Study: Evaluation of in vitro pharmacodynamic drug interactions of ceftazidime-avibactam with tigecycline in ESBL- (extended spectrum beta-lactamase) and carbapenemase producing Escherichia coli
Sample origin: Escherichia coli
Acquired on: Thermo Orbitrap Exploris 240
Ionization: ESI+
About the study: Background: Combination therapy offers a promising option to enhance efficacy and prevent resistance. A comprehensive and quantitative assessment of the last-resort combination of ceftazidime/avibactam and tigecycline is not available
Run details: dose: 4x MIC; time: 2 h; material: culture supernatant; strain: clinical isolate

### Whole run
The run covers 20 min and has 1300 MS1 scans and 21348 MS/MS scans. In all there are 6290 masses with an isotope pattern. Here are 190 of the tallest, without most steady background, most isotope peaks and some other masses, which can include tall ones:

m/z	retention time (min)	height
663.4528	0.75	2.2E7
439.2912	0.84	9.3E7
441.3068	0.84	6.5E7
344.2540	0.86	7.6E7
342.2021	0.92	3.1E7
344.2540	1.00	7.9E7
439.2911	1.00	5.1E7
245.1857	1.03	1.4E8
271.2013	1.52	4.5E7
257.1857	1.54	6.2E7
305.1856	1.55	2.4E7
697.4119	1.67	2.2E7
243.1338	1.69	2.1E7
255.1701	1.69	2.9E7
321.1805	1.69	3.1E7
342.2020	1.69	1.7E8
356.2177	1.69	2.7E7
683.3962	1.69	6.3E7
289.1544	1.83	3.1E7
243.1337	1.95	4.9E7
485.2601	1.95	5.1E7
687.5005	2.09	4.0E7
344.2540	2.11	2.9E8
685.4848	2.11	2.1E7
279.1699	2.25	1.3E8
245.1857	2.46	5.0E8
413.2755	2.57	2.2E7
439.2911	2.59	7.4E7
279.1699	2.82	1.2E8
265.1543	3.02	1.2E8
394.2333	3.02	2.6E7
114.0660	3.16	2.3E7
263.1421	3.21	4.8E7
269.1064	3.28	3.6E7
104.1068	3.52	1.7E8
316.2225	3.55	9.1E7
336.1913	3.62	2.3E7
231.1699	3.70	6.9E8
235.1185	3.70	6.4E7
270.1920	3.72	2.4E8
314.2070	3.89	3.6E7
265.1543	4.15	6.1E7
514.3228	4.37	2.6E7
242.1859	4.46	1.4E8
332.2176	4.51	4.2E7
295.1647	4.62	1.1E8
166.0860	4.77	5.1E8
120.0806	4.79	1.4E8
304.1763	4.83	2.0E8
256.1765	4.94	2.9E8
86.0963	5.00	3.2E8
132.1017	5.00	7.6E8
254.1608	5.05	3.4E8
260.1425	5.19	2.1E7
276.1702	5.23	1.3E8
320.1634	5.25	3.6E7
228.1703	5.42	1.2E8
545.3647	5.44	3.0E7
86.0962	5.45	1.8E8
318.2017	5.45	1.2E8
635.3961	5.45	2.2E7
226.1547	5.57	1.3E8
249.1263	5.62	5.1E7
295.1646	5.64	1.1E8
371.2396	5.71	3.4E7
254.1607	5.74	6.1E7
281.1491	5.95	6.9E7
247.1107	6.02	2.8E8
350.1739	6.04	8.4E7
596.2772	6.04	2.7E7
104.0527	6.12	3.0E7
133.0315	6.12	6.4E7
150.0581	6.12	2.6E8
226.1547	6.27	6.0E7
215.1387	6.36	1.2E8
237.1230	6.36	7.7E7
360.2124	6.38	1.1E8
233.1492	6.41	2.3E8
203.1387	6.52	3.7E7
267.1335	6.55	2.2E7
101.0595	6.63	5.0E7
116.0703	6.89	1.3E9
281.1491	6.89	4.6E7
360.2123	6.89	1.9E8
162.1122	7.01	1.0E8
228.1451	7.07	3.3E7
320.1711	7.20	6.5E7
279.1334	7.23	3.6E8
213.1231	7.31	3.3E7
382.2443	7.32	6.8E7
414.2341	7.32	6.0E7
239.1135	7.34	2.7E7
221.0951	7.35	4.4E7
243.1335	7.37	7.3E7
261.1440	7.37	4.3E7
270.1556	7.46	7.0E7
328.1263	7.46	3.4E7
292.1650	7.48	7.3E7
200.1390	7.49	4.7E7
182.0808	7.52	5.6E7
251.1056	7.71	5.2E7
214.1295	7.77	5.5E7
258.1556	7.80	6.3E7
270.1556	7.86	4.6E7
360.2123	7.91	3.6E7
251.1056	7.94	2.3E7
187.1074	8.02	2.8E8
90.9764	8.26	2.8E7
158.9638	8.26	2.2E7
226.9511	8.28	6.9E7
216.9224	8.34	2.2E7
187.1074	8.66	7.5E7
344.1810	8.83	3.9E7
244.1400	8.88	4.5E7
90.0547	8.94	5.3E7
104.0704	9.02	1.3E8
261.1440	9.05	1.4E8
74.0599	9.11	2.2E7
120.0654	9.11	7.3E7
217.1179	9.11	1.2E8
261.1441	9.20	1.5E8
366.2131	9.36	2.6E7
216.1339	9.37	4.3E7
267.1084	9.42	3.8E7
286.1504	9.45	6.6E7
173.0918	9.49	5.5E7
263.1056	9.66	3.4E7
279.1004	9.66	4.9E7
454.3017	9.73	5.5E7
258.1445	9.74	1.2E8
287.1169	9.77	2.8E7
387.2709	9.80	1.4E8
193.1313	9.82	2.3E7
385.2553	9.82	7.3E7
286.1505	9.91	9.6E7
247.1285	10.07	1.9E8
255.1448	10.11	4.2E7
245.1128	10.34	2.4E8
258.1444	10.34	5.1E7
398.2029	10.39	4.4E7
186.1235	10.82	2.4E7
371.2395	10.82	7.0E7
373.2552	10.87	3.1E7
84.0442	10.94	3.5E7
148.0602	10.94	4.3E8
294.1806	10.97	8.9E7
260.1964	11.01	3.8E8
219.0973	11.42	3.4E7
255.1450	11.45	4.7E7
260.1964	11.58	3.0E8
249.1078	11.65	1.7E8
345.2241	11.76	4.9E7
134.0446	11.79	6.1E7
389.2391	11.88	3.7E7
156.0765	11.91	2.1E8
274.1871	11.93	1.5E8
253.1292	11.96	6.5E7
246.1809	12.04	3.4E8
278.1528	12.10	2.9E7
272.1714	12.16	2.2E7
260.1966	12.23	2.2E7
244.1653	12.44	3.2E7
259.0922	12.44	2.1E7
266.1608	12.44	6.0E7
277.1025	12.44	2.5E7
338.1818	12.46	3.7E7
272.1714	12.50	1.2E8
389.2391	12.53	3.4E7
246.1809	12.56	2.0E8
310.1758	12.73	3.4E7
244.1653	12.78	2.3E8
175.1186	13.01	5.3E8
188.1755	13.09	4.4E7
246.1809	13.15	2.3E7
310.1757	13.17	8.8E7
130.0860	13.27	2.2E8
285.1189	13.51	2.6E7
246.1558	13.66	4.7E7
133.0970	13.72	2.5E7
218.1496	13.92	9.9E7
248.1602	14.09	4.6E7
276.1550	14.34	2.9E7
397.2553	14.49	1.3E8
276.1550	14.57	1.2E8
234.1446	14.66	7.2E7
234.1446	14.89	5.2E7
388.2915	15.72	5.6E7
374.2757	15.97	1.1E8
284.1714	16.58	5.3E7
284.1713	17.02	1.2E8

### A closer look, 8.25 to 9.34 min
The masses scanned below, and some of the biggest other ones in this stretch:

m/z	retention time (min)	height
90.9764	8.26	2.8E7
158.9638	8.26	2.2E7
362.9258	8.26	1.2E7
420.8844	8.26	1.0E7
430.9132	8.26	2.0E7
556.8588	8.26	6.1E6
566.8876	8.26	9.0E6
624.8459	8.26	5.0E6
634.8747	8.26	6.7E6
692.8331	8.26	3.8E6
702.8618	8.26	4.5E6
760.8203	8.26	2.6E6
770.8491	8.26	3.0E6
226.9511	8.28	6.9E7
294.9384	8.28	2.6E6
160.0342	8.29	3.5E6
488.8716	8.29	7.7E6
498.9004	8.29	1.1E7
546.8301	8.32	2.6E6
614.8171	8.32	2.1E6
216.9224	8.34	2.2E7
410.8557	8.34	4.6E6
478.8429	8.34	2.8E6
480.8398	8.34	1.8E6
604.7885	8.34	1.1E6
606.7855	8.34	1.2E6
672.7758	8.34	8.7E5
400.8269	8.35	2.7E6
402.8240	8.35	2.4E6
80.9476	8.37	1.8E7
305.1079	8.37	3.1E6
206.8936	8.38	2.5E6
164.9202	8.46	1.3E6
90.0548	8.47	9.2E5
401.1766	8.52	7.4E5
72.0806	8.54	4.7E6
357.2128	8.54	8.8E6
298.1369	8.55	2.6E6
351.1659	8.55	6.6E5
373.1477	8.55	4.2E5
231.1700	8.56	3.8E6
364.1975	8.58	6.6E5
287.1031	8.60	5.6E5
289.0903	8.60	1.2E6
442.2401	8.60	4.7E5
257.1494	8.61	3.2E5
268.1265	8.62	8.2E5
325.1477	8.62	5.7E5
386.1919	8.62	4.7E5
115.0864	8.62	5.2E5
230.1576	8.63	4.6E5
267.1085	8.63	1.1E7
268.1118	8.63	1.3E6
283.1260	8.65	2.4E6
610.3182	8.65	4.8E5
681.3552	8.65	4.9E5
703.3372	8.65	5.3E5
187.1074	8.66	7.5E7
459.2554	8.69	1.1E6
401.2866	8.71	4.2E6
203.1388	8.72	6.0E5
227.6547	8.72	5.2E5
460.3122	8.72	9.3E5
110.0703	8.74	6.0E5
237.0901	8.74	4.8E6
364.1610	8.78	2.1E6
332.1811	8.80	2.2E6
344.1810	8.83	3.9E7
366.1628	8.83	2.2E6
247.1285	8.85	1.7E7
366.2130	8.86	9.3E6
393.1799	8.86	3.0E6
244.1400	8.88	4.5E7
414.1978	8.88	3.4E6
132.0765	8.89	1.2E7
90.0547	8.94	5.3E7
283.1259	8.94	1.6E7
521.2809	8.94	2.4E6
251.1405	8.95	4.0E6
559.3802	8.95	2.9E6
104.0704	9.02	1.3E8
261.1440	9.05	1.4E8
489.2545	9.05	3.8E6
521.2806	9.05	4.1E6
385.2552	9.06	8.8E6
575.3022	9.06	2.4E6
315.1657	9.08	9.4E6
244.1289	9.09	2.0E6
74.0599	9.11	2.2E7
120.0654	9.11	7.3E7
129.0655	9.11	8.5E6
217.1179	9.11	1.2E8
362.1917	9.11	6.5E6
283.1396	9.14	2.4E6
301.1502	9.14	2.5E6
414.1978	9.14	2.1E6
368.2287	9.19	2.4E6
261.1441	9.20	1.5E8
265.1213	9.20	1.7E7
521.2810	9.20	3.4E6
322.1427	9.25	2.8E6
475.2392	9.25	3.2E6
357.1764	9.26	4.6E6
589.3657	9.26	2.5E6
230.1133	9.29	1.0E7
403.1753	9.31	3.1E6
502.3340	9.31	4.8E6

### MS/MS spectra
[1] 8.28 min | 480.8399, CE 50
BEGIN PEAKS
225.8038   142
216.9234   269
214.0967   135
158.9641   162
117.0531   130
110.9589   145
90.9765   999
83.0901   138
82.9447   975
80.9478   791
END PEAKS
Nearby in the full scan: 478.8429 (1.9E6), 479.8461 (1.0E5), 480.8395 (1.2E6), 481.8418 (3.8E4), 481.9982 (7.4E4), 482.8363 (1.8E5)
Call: Likely inorganic or metal-containing ion. Estimated probability 0.80.

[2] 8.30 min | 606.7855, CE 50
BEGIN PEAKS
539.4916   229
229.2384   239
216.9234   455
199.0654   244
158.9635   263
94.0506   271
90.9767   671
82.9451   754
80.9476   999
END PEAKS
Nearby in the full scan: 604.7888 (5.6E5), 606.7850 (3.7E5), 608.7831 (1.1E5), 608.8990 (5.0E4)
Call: Likely inorganic or metal-containing ion. Estimated probability 0.80.

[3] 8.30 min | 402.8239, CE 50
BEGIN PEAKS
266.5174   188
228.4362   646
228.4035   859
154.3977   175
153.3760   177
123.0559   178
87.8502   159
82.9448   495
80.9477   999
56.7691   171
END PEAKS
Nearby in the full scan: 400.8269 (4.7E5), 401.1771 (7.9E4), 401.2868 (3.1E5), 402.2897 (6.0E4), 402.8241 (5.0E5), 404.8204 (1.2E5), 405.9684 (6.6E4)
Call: Likely inorganic or metal-containing ion. A better scan would help confirm this. Estimated probability 0.78.

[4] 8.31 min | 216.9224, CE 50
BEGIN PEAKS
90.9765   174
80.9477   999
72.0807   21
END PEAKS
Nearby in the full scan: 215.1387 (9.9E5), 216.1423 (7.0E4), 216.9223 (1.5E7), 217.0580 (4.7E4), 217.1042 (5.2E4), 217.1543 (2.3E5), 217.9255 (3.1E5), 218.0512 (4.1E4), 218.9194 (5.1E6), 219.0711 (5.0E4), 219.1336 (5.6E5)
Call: Likely salt cluster ion: C2H2O4ClNa4+. A better scan would help confirm this. Estimated probability 0.95.

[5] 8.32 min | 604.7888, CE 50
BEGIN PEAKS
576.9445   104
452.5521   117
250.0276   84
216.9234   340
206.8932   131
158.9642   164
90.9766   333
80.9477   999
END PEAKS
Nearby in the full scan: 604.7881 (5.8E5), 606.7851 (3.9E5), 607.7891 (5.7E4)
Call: Likely inorganic or metal-containing ion. Estimated probability 0.80.

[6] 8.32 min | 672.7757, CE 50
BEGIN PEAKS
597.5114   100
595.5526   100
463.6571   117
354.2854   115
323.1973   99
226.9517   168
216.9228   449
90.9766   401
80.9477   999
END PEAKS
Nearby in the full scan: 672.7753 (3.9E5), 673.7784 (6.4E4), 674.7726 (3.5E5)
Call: Likely inorganic or metal-containing ion. Estimated probability 0.80.

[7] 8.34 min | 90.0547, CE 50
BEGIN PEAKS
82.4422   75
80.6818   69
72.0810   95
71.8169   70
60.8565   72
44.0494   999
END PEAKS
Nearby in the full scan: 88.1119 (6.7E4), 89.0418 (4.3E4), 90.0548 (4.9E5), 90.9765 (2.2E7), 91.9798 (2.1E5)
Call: [M+H]+ of C3H7NO2; best candidate, uncertain: Alanine, CC(N)C(=O)O. Estimated probability 0.51. Likely class: Carboxylic acids and derivatives.
Peaks: 44.0494 = C2H6N+
Chance of each structure for C3H7NO2 [M+H]+: 0.51 Alanine, CC(N)C(=O)O | 0.13 Sarcosine, CNCC(=O)O | 0.36 other

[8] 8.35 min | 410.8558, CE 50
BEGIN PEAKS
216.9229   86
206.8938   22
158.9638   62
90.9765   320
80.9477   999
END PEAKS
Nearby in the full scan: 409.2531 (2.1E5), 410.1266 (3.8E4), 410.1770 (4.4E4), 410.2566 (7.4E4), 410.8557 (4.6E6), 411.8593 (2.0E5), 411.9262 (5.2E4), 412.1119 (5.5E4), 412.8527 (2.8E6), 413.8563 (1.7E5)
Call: Likely inorganic or metal-containing ion. Estimated probability 0.80.

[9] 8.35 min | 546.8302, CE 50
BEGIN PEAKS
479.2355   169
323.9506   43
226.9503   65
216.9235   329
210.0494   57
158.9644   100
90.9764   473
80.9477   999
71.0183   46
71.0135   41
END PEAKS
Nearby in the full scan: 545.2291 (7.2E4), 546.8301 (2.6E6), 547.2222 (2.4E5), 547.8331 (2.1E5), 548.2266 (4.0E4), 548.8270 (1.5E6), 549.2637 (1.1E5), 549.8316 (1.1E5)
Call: Likely inorganic or metal-containing ion. Estimated probability 0.80.

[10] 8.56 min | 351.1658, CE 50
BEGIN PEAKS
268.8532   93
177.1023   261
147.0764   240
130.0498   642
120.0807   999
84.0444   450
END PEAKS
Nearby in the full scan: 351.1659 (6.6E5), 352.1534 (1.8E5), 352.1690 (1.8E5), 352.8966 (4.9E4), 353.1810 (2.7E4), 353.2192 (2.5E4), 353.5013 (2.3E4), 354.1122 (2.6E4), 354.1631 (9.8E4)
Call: Likely Gly-Phe-Gln, NCC(=O)NC(Cc1ccccc1)C(=O)NC(CCC(N)=O)C(=O)O or a close isomer (C16H22N4O5, [M+H]+). Estimated probability 0.74.
Peaks: 84.0444 = C4H6NO+ | 120.0807 = C8H10N+ | 130.0498 = C5H8NO3+ | 147.0764 = C5H11N2O3+ | 177.1023 = C10H13N2O+

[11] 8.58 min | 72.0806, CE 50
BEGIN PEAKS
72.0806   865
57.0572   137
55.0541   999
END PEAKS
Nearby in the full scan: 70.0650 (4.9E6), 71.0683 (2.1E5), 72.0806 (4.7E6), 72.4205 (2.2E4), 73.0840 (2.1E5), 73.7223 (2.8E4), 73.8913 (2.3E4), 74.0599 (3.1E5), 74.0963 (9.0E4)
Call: The ion is C4H10N+. Possibly formed in the source. Estimated probability 1.00.
Peaks: 55.0541 = C4H7+ | 72.0806 = C4H10N+ precursor

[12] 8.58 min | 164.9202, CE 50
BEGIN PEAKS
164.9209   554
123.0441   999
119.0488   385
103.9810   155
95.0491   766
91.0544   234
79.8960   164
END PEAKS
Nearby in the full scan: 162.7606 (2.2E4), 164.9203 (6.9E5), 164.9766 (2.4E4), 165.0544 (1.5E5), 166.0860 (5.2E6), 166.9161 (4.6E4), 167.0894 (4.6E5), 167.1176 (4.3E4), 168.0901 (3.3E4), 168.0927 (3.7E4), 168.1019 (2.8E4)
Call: No confident match or formula.

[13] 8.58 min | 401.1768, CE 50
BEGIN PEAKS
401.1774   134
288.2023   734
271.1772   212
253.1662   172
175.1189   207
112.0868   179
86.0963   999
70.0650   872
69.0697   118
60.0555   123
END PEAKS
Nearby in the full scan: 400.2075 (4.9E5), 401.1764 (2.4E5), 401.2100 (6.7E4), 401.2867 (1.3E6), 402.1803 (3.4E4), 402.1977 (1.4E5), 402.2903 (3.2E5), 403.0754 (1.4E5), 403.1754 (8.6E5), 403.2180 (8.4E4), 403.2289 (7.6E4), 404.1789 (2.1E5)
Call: Low-mass fragments fit 112.0868 C5H10N3+, 86.0963 C5H12N+, 70.0650 C4H8N+, 69.0697 C5H9+. Possible markers: 86.0963 (leucine or isoleucine immonium), 70.0650 (proline immonium). The spectrum may be mixed.

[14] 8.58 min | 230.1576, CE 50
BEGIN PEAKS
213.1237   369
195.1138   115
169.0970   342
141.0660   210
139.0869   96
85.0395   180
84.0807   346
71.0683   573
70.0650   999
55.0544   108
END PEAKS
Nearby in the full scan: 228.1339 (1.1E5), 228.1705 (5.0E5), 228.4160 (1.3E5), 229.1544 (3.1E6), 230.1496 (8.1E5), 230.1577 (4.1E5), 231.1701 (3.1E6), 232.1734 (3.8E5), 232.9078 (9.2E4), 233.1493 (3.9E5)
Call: Ion formula probably C11H21N2O3+. What was isolated is the M+1 isotope of that ion. Estimated probability 0.81. The spectrum may be mixed.

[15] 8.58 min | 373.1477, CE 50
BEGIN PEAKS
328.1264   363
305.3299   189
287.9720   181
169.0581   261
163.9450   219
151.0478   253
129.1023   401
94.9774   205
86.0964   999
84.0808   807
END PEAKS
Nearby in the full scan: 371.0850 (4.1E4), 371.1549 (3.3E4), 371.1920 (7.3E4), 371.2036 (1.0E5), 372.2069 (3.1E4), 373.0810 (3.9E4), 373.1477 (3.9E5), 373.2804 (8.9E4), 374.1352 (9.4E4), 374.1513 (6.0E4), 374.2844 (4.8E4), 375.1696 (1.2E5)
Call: Elutes with scan 10, and together they fit one molecule, C16H22N4O5, as [M+H]+ there and [M+Na]+ here. That would make the ion C16H22N4NaO5+.
Peaks: 84.0808 = C5H10N+ | 86.0964 = C5H12N+ | 129.1023 = C6H13N2O+ | 151.0478 = C5H8N2NaO2+ | 169.0581 = C5H10N2NaO3+ | 328.1264 = C15H19N3NaO4+

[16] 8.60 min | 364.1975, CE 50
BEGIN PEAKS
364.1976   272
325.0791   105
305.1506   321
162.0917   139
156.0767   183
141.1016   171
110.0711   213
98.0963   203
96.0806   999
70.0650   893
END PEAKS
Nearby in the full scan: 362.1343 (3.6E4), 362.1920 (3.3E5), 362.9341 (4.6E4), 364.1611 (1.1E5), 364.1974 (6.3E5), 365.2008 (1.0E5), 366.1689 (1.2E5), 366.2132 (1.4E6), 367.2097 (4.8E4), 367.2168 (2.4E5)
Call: Likely formula C17H25N5O4 ([M+H]+, ion C17H26N5O4+). Estimated probability 0.83. Likely class: Carboxylic acids and derivatives.
Peaks: 70.0650 = C4H8N+ | 96.0806 = C6H10N+ | 98.0963 = C6H12N+ | 110.0711 = C5H8N3+ | 141.1016 = C7H13N2O+ | 156.0767 = C6H10N3O2+ | 162.0917 = C10H12NO+ | 364.1976 = C17H26N5O4+ precursor

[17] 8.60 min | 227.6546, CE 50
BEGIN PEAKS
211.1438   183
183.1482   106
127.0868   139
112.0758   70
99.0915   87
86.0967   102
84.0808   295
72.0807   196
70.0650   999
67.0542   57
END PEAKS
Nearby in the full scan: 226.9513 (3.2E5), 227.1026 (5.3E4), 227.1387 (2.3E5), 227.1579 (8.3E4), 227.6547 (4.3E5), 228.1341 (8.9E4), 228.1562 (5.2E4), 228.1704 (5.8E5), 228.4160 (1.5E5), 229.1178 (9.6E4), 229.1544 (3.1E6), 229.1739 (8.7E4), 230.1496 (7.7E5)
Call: Not annotated.

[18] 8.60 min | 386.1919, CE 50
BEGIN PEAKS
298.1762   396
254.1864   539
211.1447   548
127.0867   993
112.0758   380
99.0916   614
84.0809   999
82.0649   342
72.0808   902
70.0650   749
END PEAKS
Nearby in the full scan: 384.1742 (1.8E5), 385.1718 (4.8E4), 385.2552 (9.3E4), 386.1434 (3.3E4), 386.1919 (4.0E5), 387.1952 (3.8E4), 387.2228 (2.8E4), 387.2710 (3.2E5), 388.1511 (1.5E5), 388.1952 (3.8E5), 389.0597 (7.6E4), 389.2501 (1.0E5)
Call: Ion formula probably C17H28N3O7+. Estimated probability 0.83.
Peaks: 70.0650 = C4H8N+ | 72.0808 = C4H10N+ | 82.0649 = C5H8N+ | 84.0809 = C5H10N+ | 99.0916 = C5H11N2+ | 112.0758 = C6H10NO+ | 127.0867 = C6H11N2O+ | 211.1447 = C11H19N2O2+ | 254.1864 = C13H24N3O2+ | 298.1762 = C14H24N3O4+

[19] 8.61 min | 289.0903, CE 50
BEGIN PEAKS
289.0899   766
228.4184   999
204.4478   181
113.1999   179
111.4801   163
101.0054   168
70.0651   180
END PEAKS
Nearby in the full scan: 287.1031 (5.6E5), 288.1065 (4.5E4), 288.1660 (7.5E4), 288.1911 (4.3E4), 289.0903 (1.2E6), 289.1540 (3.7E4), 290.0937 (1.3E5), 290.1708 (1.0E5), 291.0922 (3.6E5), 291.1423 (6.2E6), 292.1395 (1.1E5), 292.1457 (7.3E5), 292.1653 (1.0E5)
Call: The ion is C11H14N4NaO4+. This ion alone may not settle the call. Some main peaks are unassigned, so the spectrum may be mixed.

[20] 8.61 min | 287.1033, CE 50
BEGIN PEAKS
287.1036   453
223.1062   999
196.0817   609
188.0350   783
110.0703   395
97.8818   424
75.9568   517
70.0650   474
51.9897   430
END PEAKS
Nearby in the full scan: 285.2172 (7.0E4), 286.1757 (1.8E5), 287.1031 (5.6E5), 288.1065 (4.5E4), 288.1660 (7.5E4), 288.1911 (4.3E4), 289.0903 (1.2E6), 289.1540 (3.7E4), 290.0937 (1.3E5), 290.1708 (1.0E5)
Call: The ion is C10H20N2NaO4S+. A better scan would help confirm this.

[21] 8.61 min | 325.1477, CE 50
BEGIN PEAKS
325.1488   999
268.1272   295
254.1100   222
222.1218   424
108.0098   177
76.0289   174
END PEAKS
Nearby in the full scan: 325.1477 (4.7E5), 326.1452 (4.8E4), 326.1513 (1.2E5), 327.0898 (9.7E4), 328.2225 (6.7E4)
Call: Ion formula probably C12H22N4NaO5+. A better scan would help confirm this. Estimated probability 0.85.
Peaks: 222.1218 = C9H17N3NaO2+ | 254.1100 = C9H17N3NaO4+ | 268.1272 = C10H19N3NaO4+ | 325.1488 = C12H22N4NaO5+ precursor
Chance of each structure for C12H22N4O5 [M+Na]+: 0.20 CC(C)CC(NC(=O)CN)C(=O)NCC(=O)NCC(=O)O | 0.80 other

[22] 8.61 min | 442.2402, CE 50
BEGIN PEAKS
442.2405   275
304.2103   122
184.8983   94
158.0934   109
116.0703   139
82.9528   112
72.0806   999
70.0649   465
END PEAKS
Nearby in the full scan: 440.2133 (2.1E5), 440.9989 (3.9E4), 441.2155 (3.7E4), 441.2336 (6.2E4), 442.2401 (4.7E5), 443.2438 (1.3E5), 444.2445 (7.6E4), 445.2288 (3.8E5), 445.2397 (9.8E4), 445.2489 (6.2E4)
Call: Formula candidates: C26H36NO3S+ 0.59. Top candidate: [M+H]+ of C26H35NO3S. Under C26H36NO3S+: peaks explained: 116.0703 C5H10NO2+, 72.0806 C4H10N+, 70.0649 C4H8N+.

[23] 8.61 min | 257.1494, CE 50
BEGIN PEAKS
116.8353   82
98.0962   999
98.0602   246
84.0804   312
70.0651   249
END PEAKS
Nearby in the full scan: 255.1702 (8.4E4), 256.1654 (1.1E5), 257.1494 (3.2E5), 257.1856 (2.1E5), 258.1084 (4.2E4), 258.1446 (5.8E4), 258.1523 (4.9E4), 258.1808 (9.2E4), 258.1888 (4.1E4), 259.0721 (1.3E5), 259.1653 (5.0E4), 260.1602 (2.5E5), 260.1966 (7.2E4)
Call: Likely formula C12H20N2O4 ([M+H]+, ion C12H21N2O4+). Estimated probability 0.75. Likely class: Carboxylic acids and derivatives.
Peaks: 70.0651 = C4H8N+ | 84.0804 = C5H10N+ | 98.0602 = C5H8NO+ | 98.0962 = C6H12N+
Chance of each structure for C12H20N2O4 [M+H]+: 0.10 CCC(C)C(NC(=O)CN1CCCC1=O)C(=O)O | 0.06 CC(C)CC(NC(=O)C1CCCN1C=O)C(=O)O (in silico) | 0.05 CCC(C)C(NC(=O)C1CCCN1C=O)C(=O)O (in silico) | 0.03 CC(C)CC(NC(=O)CN1CCCC1=O)C(=O)O | 0.76 other

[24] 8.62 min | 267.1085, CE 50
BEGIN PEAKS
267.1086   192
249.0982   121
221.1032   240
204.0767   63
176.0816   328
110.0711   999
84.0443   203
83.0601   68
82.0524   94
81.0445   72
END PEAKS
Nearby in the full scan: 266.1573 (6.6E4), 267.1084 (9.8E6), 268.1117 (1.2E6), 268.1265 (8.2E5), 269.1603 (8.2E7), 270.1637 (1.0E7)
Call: Tentatively O=C1CCC(C(=O)NC(Cc2cnc[nH]2)C(=O)O)N1 or a related isomer (C11H14N4O4, [M+H]+). Estimated probability 0.52. Likely class: Carboxylic acids and derivatives.
Peaks: 81.0445 = C4H5N2+ | 83.0601 = C4H7N2+ | 84.0443 = C4H6NO+ | 110.0711 = C5H8N3+ | 176.0816 = C9H10N3O+ | 204.0767 = C10H10N3O2+ | 221.1032 = C10H13N4O2+ | 249.0982 = C11H13N4O3+ | 267.1086 = C11H15N4O4+ precursor
Chance of each structure for C11H14N4O4 [M+H]+: 0.36 O=C1CCC(C(=O)NC(Cc2cnc[nH]2)C(=O)O)N1 | 0.64 other

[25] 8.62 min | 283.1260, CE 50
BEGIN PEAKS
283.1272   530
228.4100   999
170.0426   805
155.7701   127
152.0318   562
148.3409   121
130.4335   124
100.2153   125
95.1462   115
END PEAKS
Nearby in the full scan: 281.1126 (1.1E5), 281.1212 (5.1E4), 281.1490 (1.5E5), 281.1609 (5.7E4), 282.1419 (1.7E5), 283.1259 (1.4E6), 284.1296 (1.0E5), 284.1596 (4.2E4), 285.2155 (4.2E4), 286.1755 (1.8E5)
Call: Likely formula C11H20N2O5 ([M+Na]+, ion C11H20N2NaO5+).

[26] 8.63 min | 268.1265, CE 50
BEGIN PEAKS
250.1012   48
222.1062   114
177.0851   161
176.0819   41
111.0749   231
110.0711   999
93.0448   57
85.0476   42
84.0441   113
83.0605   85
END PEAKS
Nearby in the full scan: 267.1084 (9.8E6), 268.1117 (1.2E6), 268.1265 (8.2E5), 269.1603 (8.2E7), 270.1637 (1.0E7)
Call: Comes out with scan 21, whose fragments include this mass, so it may be a piece formed before the scan. Without that clue: Ion formula probably C10H19N3NaO4+. Possibly formed in the source. Estimated probability 0.85. The spectrum may be mixed.
Peaks: 83.0605 = C4H7N2+ | 84.0441 = C4H6NO+ | 93.0448 = C5H5N2+ | 110.0711 = C5H8N3+ | 176.0819 = C9H10N3O+

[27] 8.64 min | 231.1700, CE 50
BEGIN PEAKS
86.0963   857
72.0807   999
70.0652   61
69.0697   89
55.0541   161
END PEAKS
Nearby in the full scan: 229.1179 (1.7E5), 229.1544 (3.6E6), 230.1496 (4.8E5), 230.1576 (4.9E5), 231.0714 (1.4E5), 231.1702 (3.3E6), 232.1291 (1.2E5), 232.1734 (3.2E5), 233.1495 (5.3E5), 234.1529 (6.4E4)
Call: Tentatively ValylIsoleucine, CCC(C)C(NC(=O)C(N)C(C)C)C(=O)O or a related isomer (C11H22N2O3, [M+H]+). Estimated probability 0.55. Likely class: Carboxylic acids and derivatives.
Peaks: 55.0541 = C4H7+ | 69.0697 = C5H9+ | 70.0652 = C4H8N+ | 72.0807 = C4H10N+ | 86.0963 = C5H12N+

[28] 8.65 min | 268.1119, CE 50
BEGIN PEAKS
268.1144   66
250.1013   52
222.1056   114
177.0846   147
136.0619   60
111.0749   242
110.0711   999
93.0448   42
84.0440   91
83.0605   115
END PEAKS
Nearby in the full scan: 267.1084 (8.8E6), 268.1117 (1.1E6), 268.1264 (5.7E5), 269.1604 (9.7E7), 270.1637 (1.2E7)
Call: Tentatively O=C1CCC(C(=O)NC(Cc2cnc[nH]2)C(=O)O)N1 or a related isomer (C11H14N4O4, [M+H]+). What was isolated is the M+1 isotope of that ion. Estimated probability 0.57.

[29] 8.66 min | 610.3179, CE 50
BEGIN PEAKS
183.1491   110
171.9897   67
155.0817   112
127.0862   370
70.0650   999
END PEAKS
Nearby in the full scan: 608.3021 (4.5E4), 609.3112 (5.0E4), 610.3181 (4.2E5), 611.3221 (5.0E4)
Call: Ion formula probably C27H44N7O9+. Estimated probability 0.58.
Peaks: 70.0650 = C4H8N+ | 127.0862 = C6H11N2O+ | 155.0817 = C7H11N2O2+ | 183.1491 = C10H19N2O+

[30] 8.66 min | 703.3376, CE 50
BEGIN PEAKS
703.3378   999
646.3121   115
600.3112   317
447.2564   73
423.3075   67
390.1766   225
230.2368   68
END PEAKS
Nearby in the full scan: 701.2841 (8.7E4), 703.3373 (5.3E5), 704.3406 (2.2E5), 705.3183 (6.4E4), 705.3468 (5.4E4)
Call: Likely formula C30H48N8O10 ([M+Na]+, ion C30H48N8NaO10+). A better scan would help confirm this. Estimated probability 0.79.
Peaks: 600.3112 = C27H43N7NaO7+ | 703.3378 = C30H48N8NaO10+ precursor

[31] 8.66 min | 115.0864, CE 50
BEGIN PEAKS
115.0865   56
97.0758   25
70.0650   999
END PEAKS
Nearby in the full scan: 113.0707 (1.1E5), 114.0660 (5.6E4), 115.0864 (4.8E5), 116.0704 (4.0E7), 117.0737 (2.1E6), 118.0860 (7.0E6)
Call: The ion is C5H11N2O+. Estimated probability 1.00. Likely class: Carboxylic acids and derivatives.
Peaks: 70.0650 = C4H8N+ | 115.0865 = C5H11N2O+ precursor

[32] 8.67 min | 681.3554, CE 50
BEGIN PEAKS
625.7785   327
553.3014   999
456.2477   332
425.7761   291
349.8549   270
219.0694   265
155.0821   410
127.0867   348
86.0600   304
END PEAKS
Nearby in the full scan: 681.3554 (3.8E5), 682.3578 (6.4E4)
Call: Appears at about the same time as scan 30, and the two masses fit one molecule, C30H48N8O10, as [M+Na]+ there and [M+H]+ here. That would make the ion C30H49N8O10+.
Peaks: 86.0600 = C4H8NO+ | 127.0867 = C6H11N2O+ | 155.0821 = C7H11N2O2+

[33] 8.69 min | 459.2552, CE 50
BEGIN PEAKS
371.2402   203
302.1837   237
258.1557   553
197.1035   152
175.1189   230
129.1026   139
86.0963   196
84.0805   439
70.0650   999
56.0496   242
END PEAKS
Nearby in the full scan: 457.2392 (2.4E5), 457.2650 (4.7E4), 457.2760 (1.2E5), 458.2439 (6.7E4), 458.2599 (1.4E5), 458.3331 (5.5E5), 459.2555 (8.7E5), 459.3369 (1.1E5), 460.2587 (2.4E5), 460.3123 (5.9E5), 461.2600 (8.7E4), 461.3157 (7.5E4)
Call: Ion formula probably C19H35N6O7+. This spectrum alone may not be enough to confirm it. Estimated probability 0.74.
Peaks: 56.0496 = C3H6N+ | 70.0650 = C4H8N+ | 84.0805 = C5H10N+ | 86.0963 = C5H12N+ | 129.1026 = C6H13N2O+ | 175.1189 = C6H15N4O2+ | 197.1035 = C8H13N4O2+ | 258.1557 = C10H20N5O3+ | 371.2402 = C16H31N6O4+

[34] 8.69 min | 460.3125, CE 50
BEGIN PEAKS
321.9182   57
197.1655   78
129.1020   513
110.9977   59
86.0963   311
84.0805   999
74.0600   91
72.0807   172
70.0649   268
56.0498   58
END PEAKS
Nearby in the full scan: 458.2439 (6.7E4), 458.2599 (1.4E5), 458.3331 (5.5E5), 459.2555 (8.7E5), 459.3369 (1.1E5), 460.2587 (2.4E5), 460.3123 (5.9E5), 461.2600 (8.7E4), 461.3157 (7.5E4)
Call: Likely formula C21H41N5O6 ([M+H]+, ion C21H42N5O6+). Estimated probability 0.89.
Peaks: 56.0498 = C3H6N+ | 70.0649 = C4H8N+ | 72.0807 = C4H10N+ | 74.0600 = C3H8NO+ | 84.0805 = C5H10N+ | 86.0963 = C5H12N+ | 129.1020 = C6H13N2O+ | 197.1655 = C11H21N2O+
Chance of each structure for C21H41N5O6 [M+H]+: 0.08 CC(C)CC(NC(=O)C(NC(=O)C(N)CCCCN)C(C)C)C(=O)NC(C(=O)O)C(C)O (in silico) | 0.03 CCC(C)C(NC(=O)C(NC(=O)C(N)CCCCN)C(C)C)C(=O)NC(C(=O)O)C(C)O (in silico) | 0.89 other

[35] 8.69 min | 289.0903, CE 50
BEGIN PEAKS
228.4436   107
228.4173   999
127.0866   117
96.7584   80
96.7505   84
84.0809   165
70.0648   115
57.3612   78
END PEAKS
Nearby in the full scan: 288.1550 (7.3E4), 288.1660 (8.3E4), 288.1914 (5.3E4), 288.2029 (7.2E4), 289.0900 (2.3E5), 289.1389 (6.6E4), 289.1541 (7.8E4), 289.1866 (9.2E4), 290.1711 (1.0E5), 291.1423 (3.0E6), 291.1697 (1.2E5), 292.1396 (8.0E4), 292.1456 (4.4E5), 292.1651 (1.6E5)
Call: Appears at about the same time as scan 24, and together they fit one molecule, C11H14N4O4, as [M+H]+ there and [M+Na]+ here. So this ion is probably C11H14N4NaO4+.

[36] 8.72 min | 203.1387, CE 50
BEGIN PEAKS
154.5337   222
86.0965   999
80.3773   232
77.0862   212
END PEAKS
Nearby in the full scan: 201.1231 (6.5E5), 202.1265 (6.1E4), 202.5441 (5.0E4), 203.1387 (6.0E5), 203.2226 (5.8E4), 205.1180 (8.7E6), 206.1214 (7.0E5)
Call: Likely formula C9H18N2O3 ([M+H]+, ion C9H19N2O3+). Estimated probability 0.93. Likely class: Carboxylic acids and derivatives. A better scan would help confirm this.
Peaks: 86.0965 = C5H12N+
Chance of each structure for C9H18N2O3 [M+H]+: 0.22 Ala-Ile, CCC(C)C(NC(=O)C(C)N)C(=O)O | 0.04 Ala-Leu, CC(C)CC(NC(=O)C(C)N)C(=O)O | 0.74 other

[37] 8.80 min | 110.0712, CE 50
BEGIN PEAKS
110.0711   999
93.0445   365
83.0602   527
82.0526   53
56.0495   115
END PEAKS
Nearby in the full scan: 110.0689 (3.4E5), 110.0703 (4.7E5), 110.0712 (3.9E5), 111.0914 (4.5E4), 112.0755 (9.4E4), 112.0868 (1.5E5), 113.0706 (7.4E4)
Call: The ion is C5H8N3+. Possibly formed in the source. Estimated probability 1.00.
Peaks: 56.0495 = C3H6N+ | 83.0602 = C4H7N2+ | 93.0445 = C5H5N2+ | 110.0711 = C5H8N3+ precursor

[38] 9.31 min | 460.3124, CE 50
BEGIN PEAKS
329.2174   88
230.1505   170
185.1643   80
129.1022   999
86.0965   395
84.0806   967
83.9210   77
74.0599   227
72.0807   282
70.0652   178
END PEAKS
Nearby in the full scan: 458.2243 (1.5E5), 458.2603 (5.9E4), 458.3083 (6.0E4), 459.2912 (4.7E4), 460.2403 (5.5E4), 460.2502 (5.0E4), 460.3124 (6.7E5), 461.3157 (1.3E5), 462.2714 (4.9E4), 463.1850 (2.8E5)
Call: Likely formula C21H41N5O6 ([M+H]+, ion C21H42N5O6+). Estimated probability 0.99. Likely class: Polypeptides.
Peaks: 70.0652 = C4H8N+ | 72.0807 = C4H10N+ | 74.0599 = C3H8NO+ | 84.0806 = C5H10N+ | 86.0965 = C5H12N+ | 129.1022 = C6H13N2O+ | 185.1643 = C10H21N2O+ | 230.1505 = C10H20N3O3+ | 329.2174 = C15H29N4O4+

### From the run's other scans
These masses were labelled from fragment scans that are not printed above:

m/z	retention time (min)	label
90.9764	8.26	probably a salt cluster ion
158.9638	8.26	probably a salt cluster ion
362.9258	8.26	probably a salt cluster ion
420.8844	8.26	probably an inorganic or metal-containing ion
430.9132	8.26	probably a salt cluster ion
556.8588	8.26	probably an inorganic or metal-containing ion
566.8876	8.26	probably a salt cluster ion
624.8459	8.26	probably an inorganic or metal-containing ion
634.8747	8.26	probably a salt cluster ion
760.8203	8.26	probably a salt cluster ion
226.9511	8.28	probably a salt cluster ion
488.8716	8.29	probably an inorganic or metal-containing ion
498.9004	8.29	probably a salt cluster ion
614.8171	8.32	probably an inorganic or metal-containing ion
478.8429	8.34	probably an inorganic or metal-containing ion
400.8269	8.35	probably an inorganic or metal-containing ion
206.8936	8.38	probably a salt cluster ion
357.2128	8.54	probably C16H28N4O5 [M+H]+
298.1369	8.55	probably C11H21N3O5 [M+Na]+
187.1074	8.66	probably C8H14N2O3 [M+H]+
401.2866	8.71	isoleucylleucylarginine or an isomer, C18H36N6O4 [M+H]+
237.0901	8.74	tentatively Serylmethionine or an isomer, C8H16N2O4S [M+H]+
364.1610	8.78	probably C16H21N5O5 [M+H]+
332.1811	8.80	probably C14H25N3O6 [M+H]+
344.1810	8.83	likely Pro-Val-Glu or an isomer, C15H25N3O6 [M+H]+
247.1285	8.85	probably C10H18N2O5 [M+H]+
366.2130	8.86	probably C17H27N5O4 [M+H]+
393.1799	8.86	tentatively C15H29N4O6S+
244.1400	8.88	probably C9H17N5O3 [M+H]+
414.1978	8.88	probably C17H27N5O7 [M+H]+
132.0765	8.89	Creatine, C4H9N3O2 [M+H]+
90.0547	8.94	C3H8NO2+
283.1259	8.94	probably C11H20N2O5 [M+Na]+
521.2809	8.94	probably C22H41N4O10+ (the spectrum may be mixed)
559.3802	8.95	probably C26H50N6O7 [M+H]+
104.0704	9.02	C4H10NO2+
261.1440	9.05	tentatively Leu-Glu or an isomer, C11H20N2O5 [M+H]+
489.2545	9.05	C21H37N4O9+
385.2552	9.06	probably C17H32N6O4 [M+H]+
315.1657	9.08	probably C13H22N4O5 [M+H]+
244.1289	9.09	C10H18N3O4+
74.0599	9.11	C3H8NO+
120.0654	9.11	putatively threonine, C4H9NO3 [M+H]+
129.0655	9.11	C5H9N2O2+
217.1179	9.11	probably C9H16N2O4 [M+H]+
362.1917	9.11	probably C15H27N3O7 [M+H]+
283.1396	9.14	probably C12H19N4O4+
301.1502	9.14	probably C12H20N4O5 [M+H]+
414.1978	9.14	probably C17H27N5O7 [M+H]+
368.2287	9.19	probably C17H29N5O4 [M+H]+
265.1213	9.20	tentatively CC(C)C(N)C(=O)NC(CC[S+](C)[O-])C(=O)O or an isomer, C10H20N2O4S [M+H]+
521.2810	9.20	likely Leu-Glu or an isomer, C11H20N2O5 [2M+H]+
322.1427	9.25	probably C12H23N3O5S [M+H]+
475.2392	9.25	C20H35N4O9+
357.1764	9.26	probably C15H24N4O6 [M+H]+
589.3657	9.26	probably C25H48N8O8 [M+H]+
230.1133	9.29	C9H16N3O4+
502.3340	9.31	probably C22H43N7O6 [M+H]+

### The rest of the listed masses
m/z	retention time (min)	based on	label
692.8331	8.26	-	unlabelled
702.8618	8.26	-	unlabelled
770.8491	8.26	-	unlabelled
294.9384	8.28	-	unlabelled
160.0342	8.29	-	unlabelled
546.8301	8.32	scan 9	probably an inorganic or metal-containing ion
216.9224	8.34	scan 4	probably a salt cluster ion
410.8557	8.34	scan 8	probably an inorganic or metal-containing ion
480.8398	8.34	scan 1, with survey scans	probably an isotope peak of 478.8429
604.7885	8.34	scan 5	probably an inorganic or metal-containing ion
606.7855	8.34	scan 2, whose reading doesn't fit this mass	unlabelled
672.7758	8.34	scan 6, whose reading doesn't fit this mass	unlabelled
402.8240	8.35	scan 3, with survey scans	probably an isotope peak of 400.8269
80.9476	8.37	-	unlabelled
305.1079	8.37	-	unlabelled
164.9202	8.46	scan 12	unlabelled
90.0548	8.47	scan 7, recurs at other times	tentatively Alanine, C3H7NO2 [M+H]+ (perhaps background, or a peak's tail)
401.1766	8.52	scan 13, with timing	probably [M+2Na-H]+ of the molecule that gives 357.2128 (C16H28N4O5)
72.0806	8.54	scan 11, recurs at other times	C4H10N+ (perhaps background, or a peak's tail)
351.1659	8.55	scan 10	likely Gly-Phe-Gln or an isomer, C16H22N4O5 [M+H]+
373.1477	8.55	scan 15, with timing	probably [M+Na]+ of the molecule that gives 351.1659 (likely Gly-Phe-Gln or an isomer)
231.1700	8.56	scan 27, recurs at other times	tentatively ValylIsoleucine or an isomer, C11H22N2O3 [M+H]+ (perhaps background, or a peak's tail)
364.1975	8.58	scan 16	probably C17H25N5O4 [M+H]+
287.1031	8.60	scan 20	probably C10H20N2NaO4S+
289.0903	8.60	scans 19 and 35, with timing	probably [M+Na]+ of the molecule that gives 267.1085 (tentatively O=C1CCC(C(=O)NC(Cc2cnc[nH]2)C(=O)O)N1 or an isomer)
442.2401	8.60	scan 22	unlabelled
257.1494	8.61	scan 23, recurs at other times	probably C12H20N2O4 [M+H]+ (perhaps background, or a peak's tail)
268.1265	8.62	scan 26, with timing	C10H19N3NaO4+, probably an in-source fragment of the molecule that gives 325.1477 (tentatively C12H22N4NaO5+)
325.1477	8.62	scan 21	tentatively C12H22N4NaO5+
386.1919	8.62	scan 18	tentatively C17H28N3O7+
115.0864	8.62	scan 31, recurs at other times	C5H11N2O+ (perhaps background, or a peak's tail)
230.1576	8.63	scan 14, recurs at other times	perhaps an isotope peak of C11H21N2O3+ (perhaps background, or a peak's tail)
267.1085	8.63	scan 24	tentatively O=C1CCC(C(=O)NC(Cc2cnc[nH]2)C(=O)O)N1 or an isomer, C11H14N4O4 [M+H]+
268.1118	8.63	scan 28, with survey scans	probably an isotope peak of 267.1085
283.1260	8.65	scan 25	probably C11H20N2O5 [M+Na]+
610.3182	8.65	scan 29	tentatively C27H44N7O9+
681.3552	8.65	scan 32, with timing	probably [M+H]+ of the molecule that gives 703.3372 (C30H48N8O10)
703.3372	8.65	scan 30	probably C30H48N8O10 [M+Na]+
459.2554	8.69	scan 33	tentatively C19H35N6O7+
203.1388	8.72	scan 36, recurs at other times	probably C9H18N2O3 [M+H]+ (perhaps background, or a peak's tail)
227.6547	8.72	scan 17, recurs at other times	unlabelled (perhaps background, or a peak's tail)
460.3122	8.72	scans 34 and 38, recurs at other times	probably C21H41N5O6 [M+H]+ (perhaps background, or a peak's tail)
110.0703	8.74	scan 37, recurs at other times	C5H8N3+ (perhaps background, or a peak's tail)
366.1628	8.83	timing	probably [M+Na]+ of the molecule that gives 344.1810 (likely Pro-Val-Glu or an isomer)
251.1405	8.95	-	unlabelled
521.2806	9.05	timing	probably [2M+H]+ of the molecule that gives 261.1440 (tentatively Leu-Glu or an isomer)
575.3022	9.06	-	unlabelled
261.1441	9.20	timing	probably [M+H]+ of the molecule that gives 521.2810 (likely Leu-Glu or an isomer)
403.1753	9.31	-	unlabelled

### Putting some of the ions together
- At 8.54 min, 2 masses probably come from one molecule, C16H28N4O5: 357.2128 [M+H]+ and 401.1766 [M+2Na-H]+.
- At 8.55 min, 2 masses probably come from one molecule, likely Gly-Phe-Gln or an isomer (C16H22N4O5): 351.1659 [M+H]+ and 373.1477 [M+Na]+.
- At 8.63 min, 2 masses probably come from one molecule, tentatively O=C1CCC(C(=O)NC(Cc2cnc[nH]2)C(=O)O)N1 or an isomer (C11H14N4O4): 267.1085 [M+H]+ and 289.0903 [M+Na]+.
- At 8.65 min, 2 masses probably come from one molecule, C30H48N8O10: 703.3372 [M+Na]+ and 681.3552 [M+H]+.
- At 8.83 min, 2 masses probably come from one molecule, likely Pro-Val-Glu or an isomer (C15H25N3O6): 344.1810 [M+H]+ and 366.1628 [M+Na]+.
- At 9.05 min, 2 masses probably come from one molecule, tentatively Leu-Glu or an isomer (C11H20N2O5): 261.1440 [M+H]+ and 521.2806 [2M+H]+.
- At 9.20 min, 2 masses probably come from one molecule, likely Leu-Glu or an isomer (C11H20N2O5): 521.2810 [2M+H]+ and 261.1441 [M+H]+.